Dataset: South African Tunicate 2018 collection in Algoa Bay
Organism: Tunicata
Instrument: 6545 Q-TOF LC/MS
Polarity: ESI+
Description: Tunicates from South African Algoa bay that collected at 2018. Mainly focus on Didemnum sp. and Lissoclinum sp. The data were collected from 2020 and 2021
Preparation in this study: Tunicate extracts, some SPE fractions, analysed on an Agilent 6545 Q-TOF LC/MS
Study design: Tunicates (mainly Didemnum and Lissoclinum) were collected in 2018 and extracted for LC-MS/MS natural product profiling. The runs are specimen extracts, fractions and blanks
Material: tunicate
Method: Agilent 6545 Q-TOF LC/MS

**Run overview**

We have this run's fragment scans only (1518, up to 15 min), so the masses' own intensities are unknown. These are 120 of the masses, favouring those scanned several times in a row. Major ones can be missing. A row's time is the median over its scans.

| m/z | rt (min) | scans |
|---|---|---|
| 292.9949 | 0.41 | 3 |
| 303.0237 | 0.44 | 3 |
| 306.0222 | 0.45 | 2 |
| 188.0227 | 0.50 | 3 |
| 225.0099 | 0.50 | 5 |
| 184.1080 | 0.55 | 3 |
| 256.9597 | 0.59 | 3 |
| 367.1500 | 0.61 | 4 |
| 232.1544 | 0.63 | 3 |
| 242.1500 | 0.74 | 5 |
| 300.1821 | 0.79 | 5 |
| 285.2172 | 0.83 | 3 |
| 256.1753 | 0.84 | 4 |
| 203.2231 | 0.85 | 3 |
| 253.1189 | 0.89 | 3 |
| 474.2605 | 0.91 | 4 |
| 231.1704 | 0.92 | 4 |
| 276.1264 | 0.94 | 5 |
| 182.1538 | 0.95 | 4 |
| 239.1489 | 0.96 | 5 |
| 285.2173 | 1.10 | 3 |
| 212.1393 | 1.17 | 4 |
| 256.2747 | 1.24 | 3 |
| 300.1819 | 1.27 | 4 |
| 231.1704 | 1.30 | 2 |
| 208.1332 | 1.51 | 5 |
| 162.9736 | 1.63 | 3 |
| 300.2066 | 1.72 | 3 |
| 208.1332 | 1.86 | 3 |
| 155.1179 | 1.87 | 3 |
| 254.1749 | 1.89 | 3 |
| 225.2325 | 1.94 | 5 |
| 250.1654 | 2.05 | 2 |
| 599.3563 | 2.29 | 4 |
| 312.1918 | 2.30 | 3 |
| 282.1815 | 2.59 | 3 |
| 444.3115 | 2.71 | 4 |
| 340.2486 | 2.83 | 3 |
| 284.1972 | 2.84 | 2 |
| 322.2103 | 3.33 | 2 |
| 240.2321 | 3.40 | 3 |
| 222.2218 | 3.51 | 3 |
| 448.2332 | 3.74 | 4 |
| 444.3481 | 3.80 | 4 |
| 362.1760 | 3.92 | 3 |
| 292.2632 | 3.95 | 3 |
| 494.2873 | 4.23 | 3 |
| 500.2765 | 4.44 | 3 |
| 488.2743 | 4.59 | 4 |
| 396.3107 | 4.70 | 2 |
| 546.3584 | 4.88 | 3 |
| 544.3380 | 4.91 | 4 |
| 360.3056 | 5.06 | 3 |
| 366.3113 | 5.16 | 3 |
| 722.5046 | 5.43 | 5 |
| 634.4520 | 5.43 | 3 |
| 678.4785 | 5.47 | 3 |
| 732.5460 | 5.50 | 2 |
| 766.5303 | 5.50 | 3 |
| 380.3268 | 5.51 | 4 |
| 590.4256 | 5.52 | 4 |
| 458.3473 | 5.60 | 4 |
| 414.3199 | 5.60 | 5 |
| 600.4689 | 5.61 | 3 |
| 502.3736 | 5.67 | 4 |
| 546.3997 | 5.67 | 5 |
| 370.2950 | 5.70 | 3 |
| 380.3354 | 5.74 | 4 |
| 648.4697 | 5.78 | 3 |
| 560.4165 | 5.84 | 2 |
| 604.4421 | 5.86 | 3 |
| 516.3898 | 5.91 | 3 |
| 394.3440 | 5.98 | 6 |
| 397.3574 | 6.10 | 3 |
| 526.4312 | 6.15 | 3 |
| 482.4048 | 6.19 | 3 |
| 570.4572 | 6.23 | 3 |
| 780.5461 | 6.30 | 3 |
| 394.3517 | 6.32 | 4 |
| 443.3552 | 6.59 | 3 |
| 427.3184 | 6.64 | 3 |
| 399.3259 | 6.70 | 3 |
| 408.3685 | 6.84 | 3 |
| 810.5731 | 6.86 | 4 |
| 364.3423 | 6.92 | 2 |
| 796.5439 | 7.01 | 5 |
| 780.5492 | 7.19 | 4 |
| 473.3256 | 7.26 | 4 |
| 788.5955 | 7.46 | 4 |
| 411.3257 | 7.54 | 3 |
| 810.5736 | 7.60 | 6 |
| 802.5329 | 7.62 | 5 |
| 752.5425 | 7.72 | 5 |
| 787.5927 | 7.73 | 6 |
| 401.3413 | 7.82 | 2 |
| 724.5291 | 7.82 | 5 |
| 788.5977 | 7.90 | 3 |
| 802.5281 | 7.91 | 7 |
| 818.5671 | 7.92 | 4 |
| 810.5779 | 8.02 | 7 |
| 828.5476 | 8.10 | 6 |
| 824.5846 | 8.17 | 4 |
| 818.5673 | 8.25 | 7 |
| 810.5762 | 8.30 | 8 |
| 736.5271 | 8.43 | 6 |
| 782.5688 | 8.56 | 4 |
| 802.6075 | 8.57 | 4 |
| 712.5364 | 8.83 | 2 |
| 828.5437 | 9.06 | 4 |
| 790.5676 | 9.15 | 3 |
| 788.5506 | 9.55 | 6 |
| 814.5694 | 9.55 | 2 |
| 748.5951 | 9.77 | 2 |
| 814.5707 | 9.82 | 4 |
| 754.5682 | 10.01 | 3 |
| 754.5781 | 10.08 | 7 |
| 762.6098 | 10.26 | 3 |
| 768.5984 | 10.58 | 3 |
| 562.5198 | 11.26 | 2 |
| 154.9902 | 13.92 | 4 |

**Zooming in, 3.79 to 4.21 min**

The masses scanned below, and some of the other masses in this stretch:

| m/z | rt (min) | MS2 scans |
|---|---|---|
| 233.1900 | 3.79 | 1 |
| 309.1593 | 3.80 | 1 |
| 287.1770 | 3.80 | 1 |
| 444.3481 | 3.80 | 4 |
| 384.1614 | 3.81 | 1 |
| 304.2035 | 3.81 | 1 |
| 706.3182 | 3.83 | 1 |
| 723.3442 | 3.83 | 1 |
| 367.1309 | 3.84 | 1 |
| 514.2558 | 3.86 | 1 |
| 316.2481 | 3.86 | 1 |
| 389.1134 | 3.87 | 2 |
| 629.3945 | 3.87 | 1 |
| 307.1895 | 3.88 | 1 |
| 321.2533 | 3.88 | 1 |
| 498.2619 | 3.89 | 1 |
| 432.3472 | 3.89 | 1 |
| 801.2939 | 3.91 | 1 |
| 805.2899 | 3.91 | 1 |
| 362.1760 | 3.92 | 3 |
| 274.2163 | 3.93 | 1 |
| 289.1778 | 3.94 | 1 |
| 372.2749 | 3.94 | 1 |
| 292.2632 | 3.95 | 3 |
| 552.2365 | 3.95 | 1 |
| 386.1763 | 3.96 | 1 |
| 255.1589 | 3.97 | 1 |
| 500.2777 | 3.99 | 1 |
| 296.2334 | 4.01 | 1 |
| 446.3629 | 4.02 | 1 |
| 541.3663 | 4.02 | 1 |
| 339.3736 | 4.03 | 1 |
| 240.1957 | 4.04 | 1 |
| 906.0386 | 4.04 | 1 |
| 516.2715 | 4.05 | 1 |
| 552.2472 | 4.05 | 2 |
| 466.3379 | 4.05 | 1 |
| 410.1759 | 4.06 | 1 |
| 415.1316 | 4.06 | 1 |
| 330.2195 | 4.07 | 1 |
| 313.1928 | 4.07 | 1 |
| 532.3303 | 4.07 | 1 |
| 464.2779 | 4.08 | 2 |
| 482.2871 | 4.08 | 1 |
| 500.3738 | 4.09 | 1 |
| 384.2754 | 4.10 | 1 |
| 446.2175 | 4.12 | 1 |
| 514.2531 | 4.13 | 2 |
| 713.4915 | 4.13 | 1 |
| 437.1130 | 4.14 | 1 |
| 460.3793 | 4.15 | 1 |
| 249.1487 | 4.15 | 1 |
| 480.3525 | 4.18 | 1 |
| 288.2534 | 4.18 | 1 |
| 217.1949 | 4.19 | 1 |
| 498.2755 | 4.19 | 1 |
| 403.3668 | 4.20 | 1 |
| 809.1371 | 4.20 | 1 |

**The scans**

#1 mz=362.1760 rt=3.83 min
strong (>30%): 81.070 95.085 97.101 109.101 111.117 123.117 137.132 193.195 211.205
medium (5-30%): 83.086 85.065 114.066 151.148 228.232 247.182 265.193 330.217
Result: Small ions: 151.148 C11H19+, 137.132 C10H17+, 123.117 C9H15+, 114.066 C4H8N3O+, 111.117 C8H15+, 109.101 C8H13+, 97.101 C7H13+, 95.085 C7H11+, 85.065 C5H9O+, 83.086 C6H11+, 81.070 C6H9+.

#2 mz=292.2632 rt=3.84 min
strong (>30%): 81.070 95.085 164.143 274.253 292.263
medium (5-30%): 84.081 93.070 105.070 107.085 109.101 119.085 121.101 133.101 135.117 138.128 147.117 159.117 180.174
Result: Composition C19H34NO+; not identified further. Estimated probability 1.00.
Fragment ions: m/z 81.070 C6H9+; m/z 84.081 C5H10N+; m/z 93.070 C7H9+; m/z 95.085 C7H11+; m/z 105.070 C8H9+; m/z 107.085 C8H11+; m/z 109.101 C8H13+; m/z 119.085 C9H11+; m/z 121.101 C9H13+; m/z 133.101 C10H13+; m/z 135.117 C10H15+; m/z 138.128 C9H16N+; m/z 147.117 C11H15+; m/z 159.117 C12H15+; m/z 164.143 C11H18N+; m/z 180.174 C12H22N+; m/z 274.253 C19H32N+ (loss of H2O); m/z 292.263 precursor

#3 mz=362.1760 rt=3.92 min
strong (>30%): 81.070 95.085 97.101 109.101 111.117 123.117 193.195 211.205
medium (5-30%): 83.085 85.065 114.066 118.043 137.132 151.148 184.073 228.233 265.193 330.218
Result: Small ions: 151.148 C11H19+, 137.132 C10H17+, 123.117 C9H15+, 111.117 C8H15+, 109.101 C8H13+, 97.101 C7H13+, 95.085 C7H11+, 85.065 C5H9O+, 83.085 C6H11+, 81.070 C6H9+.

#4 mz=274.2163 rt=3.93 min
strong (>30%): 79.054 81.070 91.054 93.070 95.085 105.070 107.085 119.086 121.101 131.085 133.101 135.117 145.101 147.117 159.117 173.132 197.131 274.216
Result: Composition C18H28NO+; not identified further. Estimated probability 0.95.
Fragment ions: m/z 79.054 C6H7+; m/z 81.070 C6H9+; m/z 91.054 C7H7+; m/z 93.070 C7H9+; m/z 95.085 C7H11+; m/z 105.070 C8H9+; m/z 107.085 C8H11+; m/z 119.086 C9H11+; m/z 121.101 C9H13+; m/z 131.085 C10H11+; m/z 133.101 C10H13+; m/z 135.117 C10H15+; m/z 145.101 C11H13+; m/z 147.117 C11H15+; m/z 159.117 C12H15+; m/z 173.132 C13H17+; m/z 274.216 precursor

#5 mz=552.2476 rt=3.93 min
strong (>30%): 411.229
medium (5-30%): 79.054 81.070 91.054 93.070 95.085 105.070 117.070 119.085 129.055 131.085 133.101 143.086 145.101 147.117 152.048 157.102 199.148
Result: Precursor loses C2H8NO4P to 411.229. Small ions: 157.102 C12H13+, 147.117 C11H15+, 145.101 C11H13+, 143.086 C11H11+, 133.101 C10H13+, 131.085 C10H11+, 129.055 C6H9O3+, 119.085 C9H11+, 117.070 C9H9+, 105.070 C8H9+, 95.085 C7H11+, 93.070 C7H9+, 91.054 C7H7+, 81.070 C6H9+, 79.054 C6H7+.

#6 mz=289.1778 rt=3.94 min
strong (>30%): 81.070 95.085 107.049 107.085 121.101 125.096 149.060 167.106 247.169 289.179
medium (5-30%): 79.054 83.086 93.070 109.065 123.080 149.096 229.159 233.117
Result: Ion C18H25O3+, likely [M+H]+ of C18H24O3; structure open. Estimated probability 0.84.
Fragment ions: m/z 79.054 C6H7+; m/z 81.070 C6H9+; m/z 83.086 C6H11+; m/z 93.070 C7H9+; m/z 95.085 C7H11+; m/z 107.049 C7H7O+; m/z 107.085 C8H11+; m/z 109.065 C7H9O+; m/z 121.101 C9H13+; m/z 123.080 C8H11O+; m/z 125.096 C8H13O+; m/z 149.060 C9H9O2+; m/z 149.096 C10H13O+; m/z 167.106 C10H15O2+; m/z 229.159 C16H21O+ (loss of C2H4O2); m/z 233.117 C14H17O3+ (loss of C4H8); m/z 247.169 C16H23O2+ (loss of C2H2O); m/z 289.179 precursor

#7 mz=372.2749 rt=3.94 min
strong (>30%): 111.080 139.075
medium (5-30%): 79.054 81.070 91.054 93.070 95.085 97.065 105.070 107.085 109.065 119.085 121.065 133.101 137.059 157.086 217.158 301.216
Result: Ion C20H38NO5+, likely [M+NH4]+ of C20H34O5; structure open. Estimated probability 0.98. Class: Fatty Acyls.
Fragment ions: m/z 79.054 C6H7+; m/z 81.070 C6H9+; m/z 91.054 C7H7+; m/z 93.070 C7H9+; m/z 95.085 C7H11+; m/z 97.065 C6H9O+; m/z 105.070 C8H9+; m/z 107.085 C8H11+; m/z 109.065 C7H9O+; m/z 111.080 C7H11O+; m/z 119.085 C9H11+; m/z 121.065 C8H9O+; m/z 133.101 C10H13+; m/z 137.059 C8H9O2+; m/z 139.075 C8H11O2+; m/z 157.086 C8H13O3+; m/z 301.216 C20H29O2+

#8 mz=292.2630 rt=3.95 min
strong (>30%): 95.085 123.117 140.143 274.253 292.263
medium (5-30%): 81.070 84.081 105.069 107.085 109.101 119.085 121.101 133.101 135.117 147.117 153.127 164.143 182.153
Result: Composition C19H34NO+; not identified further. Estimated probability 1.00.
Fragment ions: m/z 81.070 C6H9+; m/z 84.081 C5H10N+; m/z 95.085 C7H11+; m/z 105.069 C8H9+; m/z 107.085 C8H11+; m/z 109.101 C8H13+; m/z 119.085 C9H11+; m/z 121.101 C9H13+; m/z 123.117 C9H15+; m/z 133.101 C10H13+; m/z 135.117 C10H15+; m/z 140.143 C9H18N+; m/z 147.117 C11H15+; m/z 153.127 C10H17O+; m/z 164.143 C11H18N+; m/z 182.153 C11H20NO+; m/z 274.253 C19H32N+ (loss of H2O); m/z 292.263 precursor

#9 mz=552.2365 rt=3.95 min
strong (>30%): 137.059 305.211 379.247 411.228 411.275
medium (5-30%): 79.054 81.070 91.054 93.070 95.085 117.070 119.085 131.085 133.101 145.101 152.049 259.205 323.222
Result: Small ions: 145.101 C11H13+, 133.101 C10H13+, 131.085 C10H11+, 119.085 C9H11+, 117.070 C9H9+, 95.085 C7H11+, 93.070 C7H9+, 91.054 C7H7+, 81.070 C6H9+, 79.054 C6H7+. Formula candidates: C27H39NO9P+ 0.10.

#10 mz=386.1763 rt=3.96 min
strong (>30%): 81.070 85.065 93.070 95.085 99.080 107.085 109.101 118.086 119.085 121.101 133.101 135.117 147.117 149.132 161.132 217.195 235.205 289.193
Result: Small ions: 161.132 C12H17+, 149.132 C11H17+, 147.117 C11H15+, 135.117 C10H15+, 133.101 C10H13+, 121.101 C9H13+, 119.085 C9H11+, 118.086 C5H12NO2+, 109.101 C8H13+, 107.085 C8H11+, 99.080 C6H11O+, 95.085 C7H11+, 93.070 C7H9+, 85.065 C5H9O+, 81.070 C6H9+.

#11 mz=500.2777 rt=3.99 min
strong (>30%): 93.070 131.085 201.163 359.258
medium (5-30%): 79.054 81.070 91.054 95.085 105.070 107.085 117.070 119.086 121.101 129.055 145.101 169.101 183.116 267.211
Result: Composition C25H43NO7P+; not identified further. Estimated probability 1.00. Class: Glycerophospholipids.
Fragment ions: m/z 79.054 C6H7+; m/z 81.070 C6H9+; m/z 91.054 C7H7+; m/z 93.070 C7H9+; m/z 95.085 C7H11+; m/z 105.070 C8H9+; m/z 107.085 C8H11+; m/z 117.070 C9H9+; m/z 119.086 C9H11+; m/z 121.101 C9H13+; m/z 129.055 C6H9O3+; m/z 131.085 C10H11+; m/z 145.101 C11H13+; m/z 169.101 C13H13+; m/z 183.116 C14H15+; m/z 201.163 C15H21+; m/z 267.211 C20H27+; m/z 359.258 C23H35O3+

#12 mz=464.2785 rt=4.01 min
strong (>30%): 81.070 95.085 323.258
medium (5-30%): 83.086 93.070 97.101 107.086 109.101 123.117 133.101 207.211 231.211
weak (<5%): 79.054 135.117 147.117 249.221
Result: Fragments are those of a lysophosphatidylethanolamine. Mass fits LPE 17:2, C22H42NO7P, as [M+H]+.
Fragment ions: m/z 79.054 C6H7+; m/z 81.070 C6H9+; m/z 83.086 C6H11+; m/z 93.070 C7H9+; m/z 95.085 C7H11+; m/z 97.101 C7H13+; m/z 107.086 C8H11+; m/z 109.101 C8H13+; m/z 123.117 C9H15+; m/z 133.101 C10H13+; m/z 135.117 C10H15+; m/z 147.117 C11H15+; m/z 207.211 C15H27+; m/z 231.211 C17H27+; m/z 249.221 C17H29O+; m/z 323.258 C20H35O3+

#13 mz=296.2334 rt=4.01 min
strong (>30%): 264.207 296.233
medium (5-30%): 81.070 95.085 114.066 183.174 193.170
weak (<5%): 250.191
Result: Ion C16H30N3O2+; neutral C16H29N3O2, RDBE 4; structure open.
Fragment ions: m/z 81.070 C6H9+; m/z 95.085 C7H11+; m/z 114.066 C4H8N3O+; m/z 183.174 C12H23O+; m/z 193.170 C12H21N2+; m/z 250.191 C14H24N3O+ (loss of C2H6O); m/z 264.207 C15H26N3O+ (loss of CH4O); m/z 296.233 precursor

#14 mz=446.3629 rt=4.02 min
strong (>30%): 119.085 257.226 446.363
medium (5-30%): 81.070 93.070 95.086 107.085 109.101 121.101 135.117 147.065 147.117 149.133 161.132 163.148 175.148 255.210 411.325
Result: Composition C28H48NO3+; not identified further. Estimated probability 1.00. Class: Steroids and steroid derivatives.
Fragment ions: m/z 81.070 C6H9+; m/z 93.070 C7H9+; m/z 95.086 C7H11+; m/z 107.085 C8H11+; m/z 109.101 C8H13+; m/z 119.085 C9H11+; m/z 121.101 C9H13+; m/z 135.117 C10H15+; m/z 147.117 C11H15+; m/z 149.133 C11H17+; m/z 161.132 C12H17+; m/z 163.148 C12H19+; m/z 175.148 C13H19+; m/z 255.210 C19H27+; m/z 257.226 C19H29+; m/z 411.325 C28H43O2+ (loss of H2O + NH3); m/z 446.363 precursor

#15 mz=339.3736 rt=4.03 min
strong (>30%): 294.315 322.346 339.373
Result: Ion C22H47N2+, likely [M+H]+ of C22H46N2; structure open. Estimated probability 0.98. Class: Organonitrogen compounds.
Fragment ions: m/z 294.315 C20H40N+ (loss of C2H7N); m/z 322.346 C22H44N+ (loss of NH3); m/z 339.373 precursor
Structure candidates for C22H46N2 [M+H]+, most likely first: 13% CCCCCCCCC=CCCCCCCCCCNCCCN (in silico); 87% other

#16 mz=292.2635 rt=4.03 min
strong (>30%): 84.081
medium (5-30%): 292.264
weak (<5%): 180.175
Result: Ion C19H34NO+, likely [M+H]+ of C19H33NO; structure open. Estimated probability 0.76.
Fragment ions: m/z 84.081 C5H10N+; m/z 180.175 C12H22N+; m/z 292.264 precursor

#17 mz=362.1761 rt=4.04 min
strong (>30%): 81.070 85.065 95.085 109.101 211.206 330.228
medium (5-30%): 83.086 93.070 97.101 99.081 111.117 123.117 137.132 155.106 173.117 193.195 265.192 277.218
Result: Small ions: 173.117 C9H17O3+, 137.132 C10H17+, 123.117 C9H15+, 111.117 C8H15+, 109.101 C8H13+, 99.081 C6H11O+, 97.101 C7H13+, 95.085 C7H11+, 93.070 C7H9+, 85.065 C5H9O+, 83.086 C6H11+, 81.070 C6H9+.

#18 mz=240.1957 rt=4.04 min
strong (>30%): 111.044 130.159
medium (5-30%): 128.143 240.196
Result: Ion C14H26NO2+, likely [M+H]+ of C14H25NO2; structure open. Estimated probability 0.92.
Fragment ions: m/z 111.044 C6H7O2+; m/z 128.143 C8H18N+; m/z 130.159 C8H20N+; m/z 240.196 precursor
Structure candidates for C14H25NO2 [M+H]+, most likely first: 45% [5-[(octylamino)methyl]furan-2-yl]methanol, CCCCCCCCNCc1ccc(CO)o1; 24% [5-[(dibutylamino)methyl]furan-2-yl]methanol, CCCCN(CCCC)Cc1ccc(CO)o1; 4% [5-[[bis(2-methylpropyl)amino]methyl]furan-2-yl]methanol, CC(C)CN(Cc1ccc(CO)o1)CC(C)C; 27% other

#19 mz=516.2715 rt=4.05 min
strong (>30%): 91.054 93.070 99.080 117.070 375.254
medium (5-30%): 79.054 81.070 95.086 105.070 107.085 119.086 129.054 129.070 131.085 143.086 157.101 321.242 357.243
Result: Composition C25H43NO8P+; not identified further. Estimated probability 0.92. Class: Glycerophospholipids.
Fragment ions: m/z 79.054 C6H7+; m/z 81.070 C6H9+; m/z 91.054 C7H7+; m/z 93.070 C7H9+; m/z 95.086 C7H11+; m/z 99.080 C6H11O+; m/z 105.070 C8H9+; m/z 107.085 C8H11+; m/z 117.070 C9H9+; m/z 119.086 C9H11+; m/z 129.054 C6H9O3+; m/z 129.070 C10H9+; m/z 131.085 C10H11+; m/z 143.086 C11H11+; m/z 157.101 C12H13+; m/z 321.242 C20H33O3+; m/z 357.243 C23H33O3+; m/z 375.254 C23H35O4+

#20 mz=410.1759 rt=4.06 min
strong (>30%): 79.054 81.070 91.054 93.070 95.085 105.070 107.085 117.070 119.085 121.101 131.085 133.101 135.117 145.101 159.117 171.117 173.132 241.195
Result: Small ions: 173.132 C13H17+, 171.117 C13H15+, 159.117 C12H15+, 145.101 C11H13+, 135.117 C10H15+, 133.101 C10H13+, 131.085 C10H11+, 121.101 C9H13+, 119.085 C9H11+, 117.070 C9H9+, 107.085 C8H11+, 105.070 C8H9+, 95.085 C7H11+, 93.070 C7H9+, 91.054 C7H7+, 81.070 C6H9+, 79.054 C6H7+. Formula candidates: C27H24NO3+ 0.30.

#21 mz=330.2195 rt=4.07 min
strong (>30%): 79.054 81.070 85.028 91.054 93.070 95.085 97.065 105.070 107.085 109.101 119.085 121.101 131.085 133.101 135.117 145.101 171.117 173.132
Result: Best ion formula, uncertain: C19H33KNO+. This ion alone may not settle the call. Estimated probability 0.85.
Fragment ions: m/z 79.054 C6H7+; m/z 81.070 C6H9+; m/z 91.054 C7H7+; m/z 93.070 C7H9+; m/z 95.085 C7H11+; m/z 97.065 C6H9O+; m/z 105.070 C8H9+; m/z 107.085 C8H11+; m/z 109.101 C8H13+; m/z 119.085 C9H11+; m/z 121.101 C9H13+; m/z 131.085 C10H11+; m/z 133.101 C10H13+; m/z 135.117 C10H15+; m/z 145.101 C11H13+; m/z 171.117 C13H15+; m/z 173.132 C13H17+

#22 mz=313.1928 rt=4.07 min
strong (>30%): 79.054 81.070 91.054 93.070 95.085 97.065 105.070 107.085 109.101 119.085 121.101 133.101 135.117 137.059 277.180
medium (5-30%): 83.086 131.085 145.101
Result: Small ions: 145.101 C11H13+, 135.117 C10H15+, 133.101 C10H13+, 131.085 C10H11+, 121.101 C9H13+, 119.085 C9H11+, 109.101 C8H13+, 107.085 C8H11+, 105.070 C8H9+, 97.065 C6H9O+, 95.085 C7H11+, 93.070 C7H9+, 91.054 C7H7+, 83.086 C6H11+, 81.070 C6H9+, 79.054 C6H7+. Formula candidates: C17H30O3P+ 0.20.

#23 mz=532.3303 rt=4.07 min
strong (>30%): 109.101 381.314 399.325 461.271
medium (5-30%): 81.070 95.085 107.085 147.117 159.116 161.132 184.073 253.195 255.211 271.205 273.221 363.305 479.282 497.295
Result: Ion C27H50NO7S+, likely [M+NH4]+ of C27H46O7S; structure open. Estimated probability 0.98. Class: Steroids and steroid derivatives.
Fragment ions: m/z 81.070 C6H9+; m/z 95.085 C7H11+; m/z 107.085 C8H11+; m/z 109.101 C8H13+; m/z 147.117 C11H15+; m/z 159.116 C12H15+; m/z 161.132 C12H17+; m/z 253.195 C19H25+; m/z 255.211 C19H27+; m/z 271.205 C19H27O+; m/z 273.221 C19H29O+; m/z 461.271 C27H41O4S+; m/z 479.282 C27H43O5S+ (loss of 2 H2O + NH3)

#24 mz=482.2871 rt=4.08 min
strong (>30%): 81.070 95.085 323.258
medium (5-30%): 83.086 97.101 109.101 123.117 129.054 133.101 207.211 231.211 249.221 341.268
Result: Composition C22H45NO8P+; not identified further. Estimated probability 0.99. Class: Glycerophospholipids.
Fragment ions: m/z 81.070 C6H9+; m/z 83.086 C6H11+; m/z 95.085 C7H11+; m/z 97.101 C7H13+; m/z 109.101 C8H13+; m/z 123.117 C9H15+; m/z 129.054 C6H9O3+; m/z 133.101 C10H13+; m/z 207.211 C15H27+; m/z 231.211 C17H27+; m/z 249.221 C17H29O+; m/z 323.258 C20H35O3+; m/z 341.268 C20H37O4+

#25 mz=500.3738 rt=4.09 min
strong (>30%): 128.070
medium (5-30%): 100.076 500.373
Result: Best ion formula, uncertain: C31H50NO4+. Estimated probability 0.60.
Fragment ions: m/z 100.076 C5H10NO+; m/z 128.070 C6H10NO2+; m/z 500.373 precursor

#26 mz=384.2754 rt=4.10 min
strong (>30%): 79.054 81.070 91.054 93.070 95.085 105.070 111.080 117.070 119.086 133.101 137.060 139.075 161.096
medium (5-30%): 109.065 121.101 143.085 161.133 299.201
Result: Ion C21H38NO5+, likely [M+NH4]+ of C21H34O5; structure open. Estimated probability 0.91.
Fragment ions: m/z 79.054 C6H7+; m/z 81.070 C6H9+; m/z 91.054 C7H7+; m/z 93.070 C7H9+; m/z 95.085 C7H11+; m/z 105.070 C8H9+; m/z 109.065 C7H9O+; m/z 111.080 C7H11O+; m/z 117.070 C9H9+; m/z 119.086 C9H11+; m/z 121.101 C9H13+; m/z 133.101 C10H13+; m/z 137.060 C8H9O2+; m/z 139.075 C8H11O2+; m/z 143.085 C11H11+; m/z 161.096 C11H13O+; m/z 161.133 C12H17+; m/z 299.201 C20H27O2+

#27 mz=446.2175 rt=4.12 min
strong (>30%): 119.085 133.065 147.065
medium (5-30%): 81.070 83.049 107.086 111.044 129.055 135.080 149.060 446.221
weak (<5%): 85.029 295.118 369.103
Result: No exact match. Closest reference: Eplerenone, COC(=O)C1C=C2CC(=O)CCC2(C)C23OC2CC2(C)C(CCC24CCC(=O)O4)C13 ([M+NH4]+ 432.2381), shifted by +13.9793 (+O -H2). Formula C24H28O7, [M+NH4]+. Treat the relationship as a lead only.
Fragment ions: m/z 83.049 C5H7O+; m/z 85.029 C4H5O2+; m/z 107.086 C8H11+; m/z 111.044 C6H7O2+; m/z 119.085 C9H11+; m/z 129.055 C6H9O3+; m/z 133.065 C9H9O+; m/z 135.080 C9H11O+; m/z 147.065 C6H11O4+; m/z 149.060 C9H9O2+; m/z 295.118 C15H19O6+; m/z 446.221 precursor

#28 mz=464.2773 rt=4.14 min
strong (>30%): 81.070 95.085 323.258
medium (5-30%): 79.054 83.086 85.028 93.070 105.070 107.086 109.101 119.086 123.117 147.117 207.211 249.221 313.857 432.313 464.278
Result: LPE 17:2, C22H42NO7P, [M+H]+; lysophosphatidylethanolamine by its class-specific fragments.
Fragment ions: m/z 79.054 C6H7+; m/z 81.070 C6H9+; m/z 83.086 C6H11+; m/z 85.028 C4H5O2+; m/z 93.070 C7H9+; m/z 95.085 C7H11+; m/z 105.070 C8H9+; m/z 107.086 C8H11+; m/z 109.101 C8H13+; m/z 119.086 C9H11+; m/z 123.117 C9H15+; m/z 147.117 C11H15+; m/z 207.211 C15H27+; m/z 249.221 C17H29O+; m/z 323.258 C20H35O3+; m/z 464.278 precursor

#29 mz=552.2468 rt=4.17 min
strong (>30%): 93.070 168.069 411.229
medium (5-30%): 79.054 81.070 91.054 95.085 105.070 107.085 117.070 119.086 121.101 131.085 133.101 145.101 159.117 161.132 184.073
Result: Precursor loses C2H8NO4P to 411.229. Small ions: 161.132 C12H17+, 159.117 C12H15+, 145.101 C11H13+, 133.101 C10H13+, 131.085 C10H11+, 121.101 C9H13+, 119.086 C9H11+, 117.070 C9H9+, 107.085 C8H11+, 105.070 C8H9+, 95.085 C7H11+, 93.070 C7H9+, 91.054 C7H7+, 81.070 C6H9+, 79.054 C6H7+. Formula candidates: C24H42NO11S+ 0.14.

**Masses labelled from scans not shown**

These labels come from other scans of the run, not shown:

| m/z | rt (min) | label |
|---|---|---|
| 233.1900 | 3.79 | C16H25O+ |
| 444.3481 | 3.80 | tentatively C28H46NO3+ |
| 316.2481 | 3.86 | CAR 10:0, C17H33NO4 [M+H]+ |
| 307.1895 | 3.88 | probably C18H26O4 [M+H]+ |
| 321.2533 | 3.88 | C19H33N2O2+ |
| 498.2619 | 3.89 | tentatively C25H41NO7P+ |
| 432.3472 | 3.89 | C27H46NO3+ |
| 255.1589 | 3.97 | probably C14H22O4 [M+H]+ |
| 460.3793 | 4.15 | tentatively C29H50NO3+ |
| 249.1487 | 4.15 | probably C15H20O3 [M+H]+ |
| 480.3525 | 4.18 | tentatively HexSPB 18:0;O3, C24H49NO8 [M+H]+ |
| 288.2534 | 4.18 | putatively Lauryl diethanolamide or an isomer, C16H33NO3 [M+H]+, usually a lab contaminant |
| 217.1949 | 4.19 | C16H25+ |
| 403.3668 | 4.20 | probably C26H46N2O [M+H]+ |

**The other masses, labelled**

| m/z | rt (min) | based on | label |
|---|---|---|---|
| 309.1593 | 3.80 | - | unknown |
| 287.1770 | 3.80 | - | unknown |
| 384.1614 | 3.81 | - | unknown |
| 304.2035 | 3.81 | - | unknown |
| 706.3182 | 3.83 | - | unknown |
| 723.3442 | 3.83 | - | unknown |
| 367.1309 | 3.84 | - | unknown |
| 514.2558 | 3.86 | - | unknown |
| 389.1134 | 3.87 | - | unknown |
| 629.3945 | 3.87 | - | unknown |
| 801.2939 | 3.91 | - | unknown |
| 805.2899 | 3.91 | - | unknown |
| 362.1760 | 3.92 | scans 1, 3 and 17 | unknown |
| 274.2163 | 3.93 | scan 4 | C18H28NO+ |
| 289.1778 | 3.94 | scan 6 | probably C18H24O3 [M+H]+ |
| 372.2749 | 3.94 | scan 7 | probably C20H34O5 [M+NH4]+ |
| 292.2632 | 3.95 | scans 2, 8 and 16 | probably C19H33NO [M+H]+ |
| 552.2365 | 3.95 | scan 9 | unknown |
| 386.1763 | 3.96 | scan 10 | unknown |
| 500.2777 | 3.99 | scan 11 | C25H43NO7P+ |
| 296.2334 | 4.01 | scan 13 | C16H30N3O2+ |
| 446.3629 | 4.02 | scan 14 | C28H48NO3+ |
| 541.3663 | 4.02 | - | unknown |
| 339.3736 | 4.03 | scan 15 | probably C22H46N2 [M+H]+ |
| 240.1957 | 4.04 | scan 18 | probably C14H25NO2 [M+H]+ |
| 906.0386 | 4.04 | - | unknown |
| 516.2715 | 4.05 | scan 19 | C25H43NO8P+ |
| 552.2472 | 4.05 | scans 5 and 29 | unknown |
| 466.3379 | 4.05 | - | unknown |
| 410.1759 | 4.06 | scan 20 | unknown |
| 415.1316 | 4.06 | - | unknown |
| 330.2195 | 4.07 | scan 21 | tentatively C19H33KNO+ |
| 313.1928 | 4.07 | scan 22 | unknown |
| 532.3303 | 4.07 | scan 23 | probably C27H46O7S [M+NH4]+ |
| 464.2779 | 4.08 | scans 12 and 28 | LPE 17:2, C22H42NO7P [M+H]+ |
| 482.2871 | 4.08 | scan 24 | C22H45NO8P+ |
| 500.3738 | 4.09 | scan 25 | tentatively C31H50NO4+ |
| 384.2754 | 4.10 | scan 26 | probably C21H34O5 [M+NH4]+ |
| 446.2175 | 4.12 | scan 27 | probably C24H28O7 [M+NH4]+ |
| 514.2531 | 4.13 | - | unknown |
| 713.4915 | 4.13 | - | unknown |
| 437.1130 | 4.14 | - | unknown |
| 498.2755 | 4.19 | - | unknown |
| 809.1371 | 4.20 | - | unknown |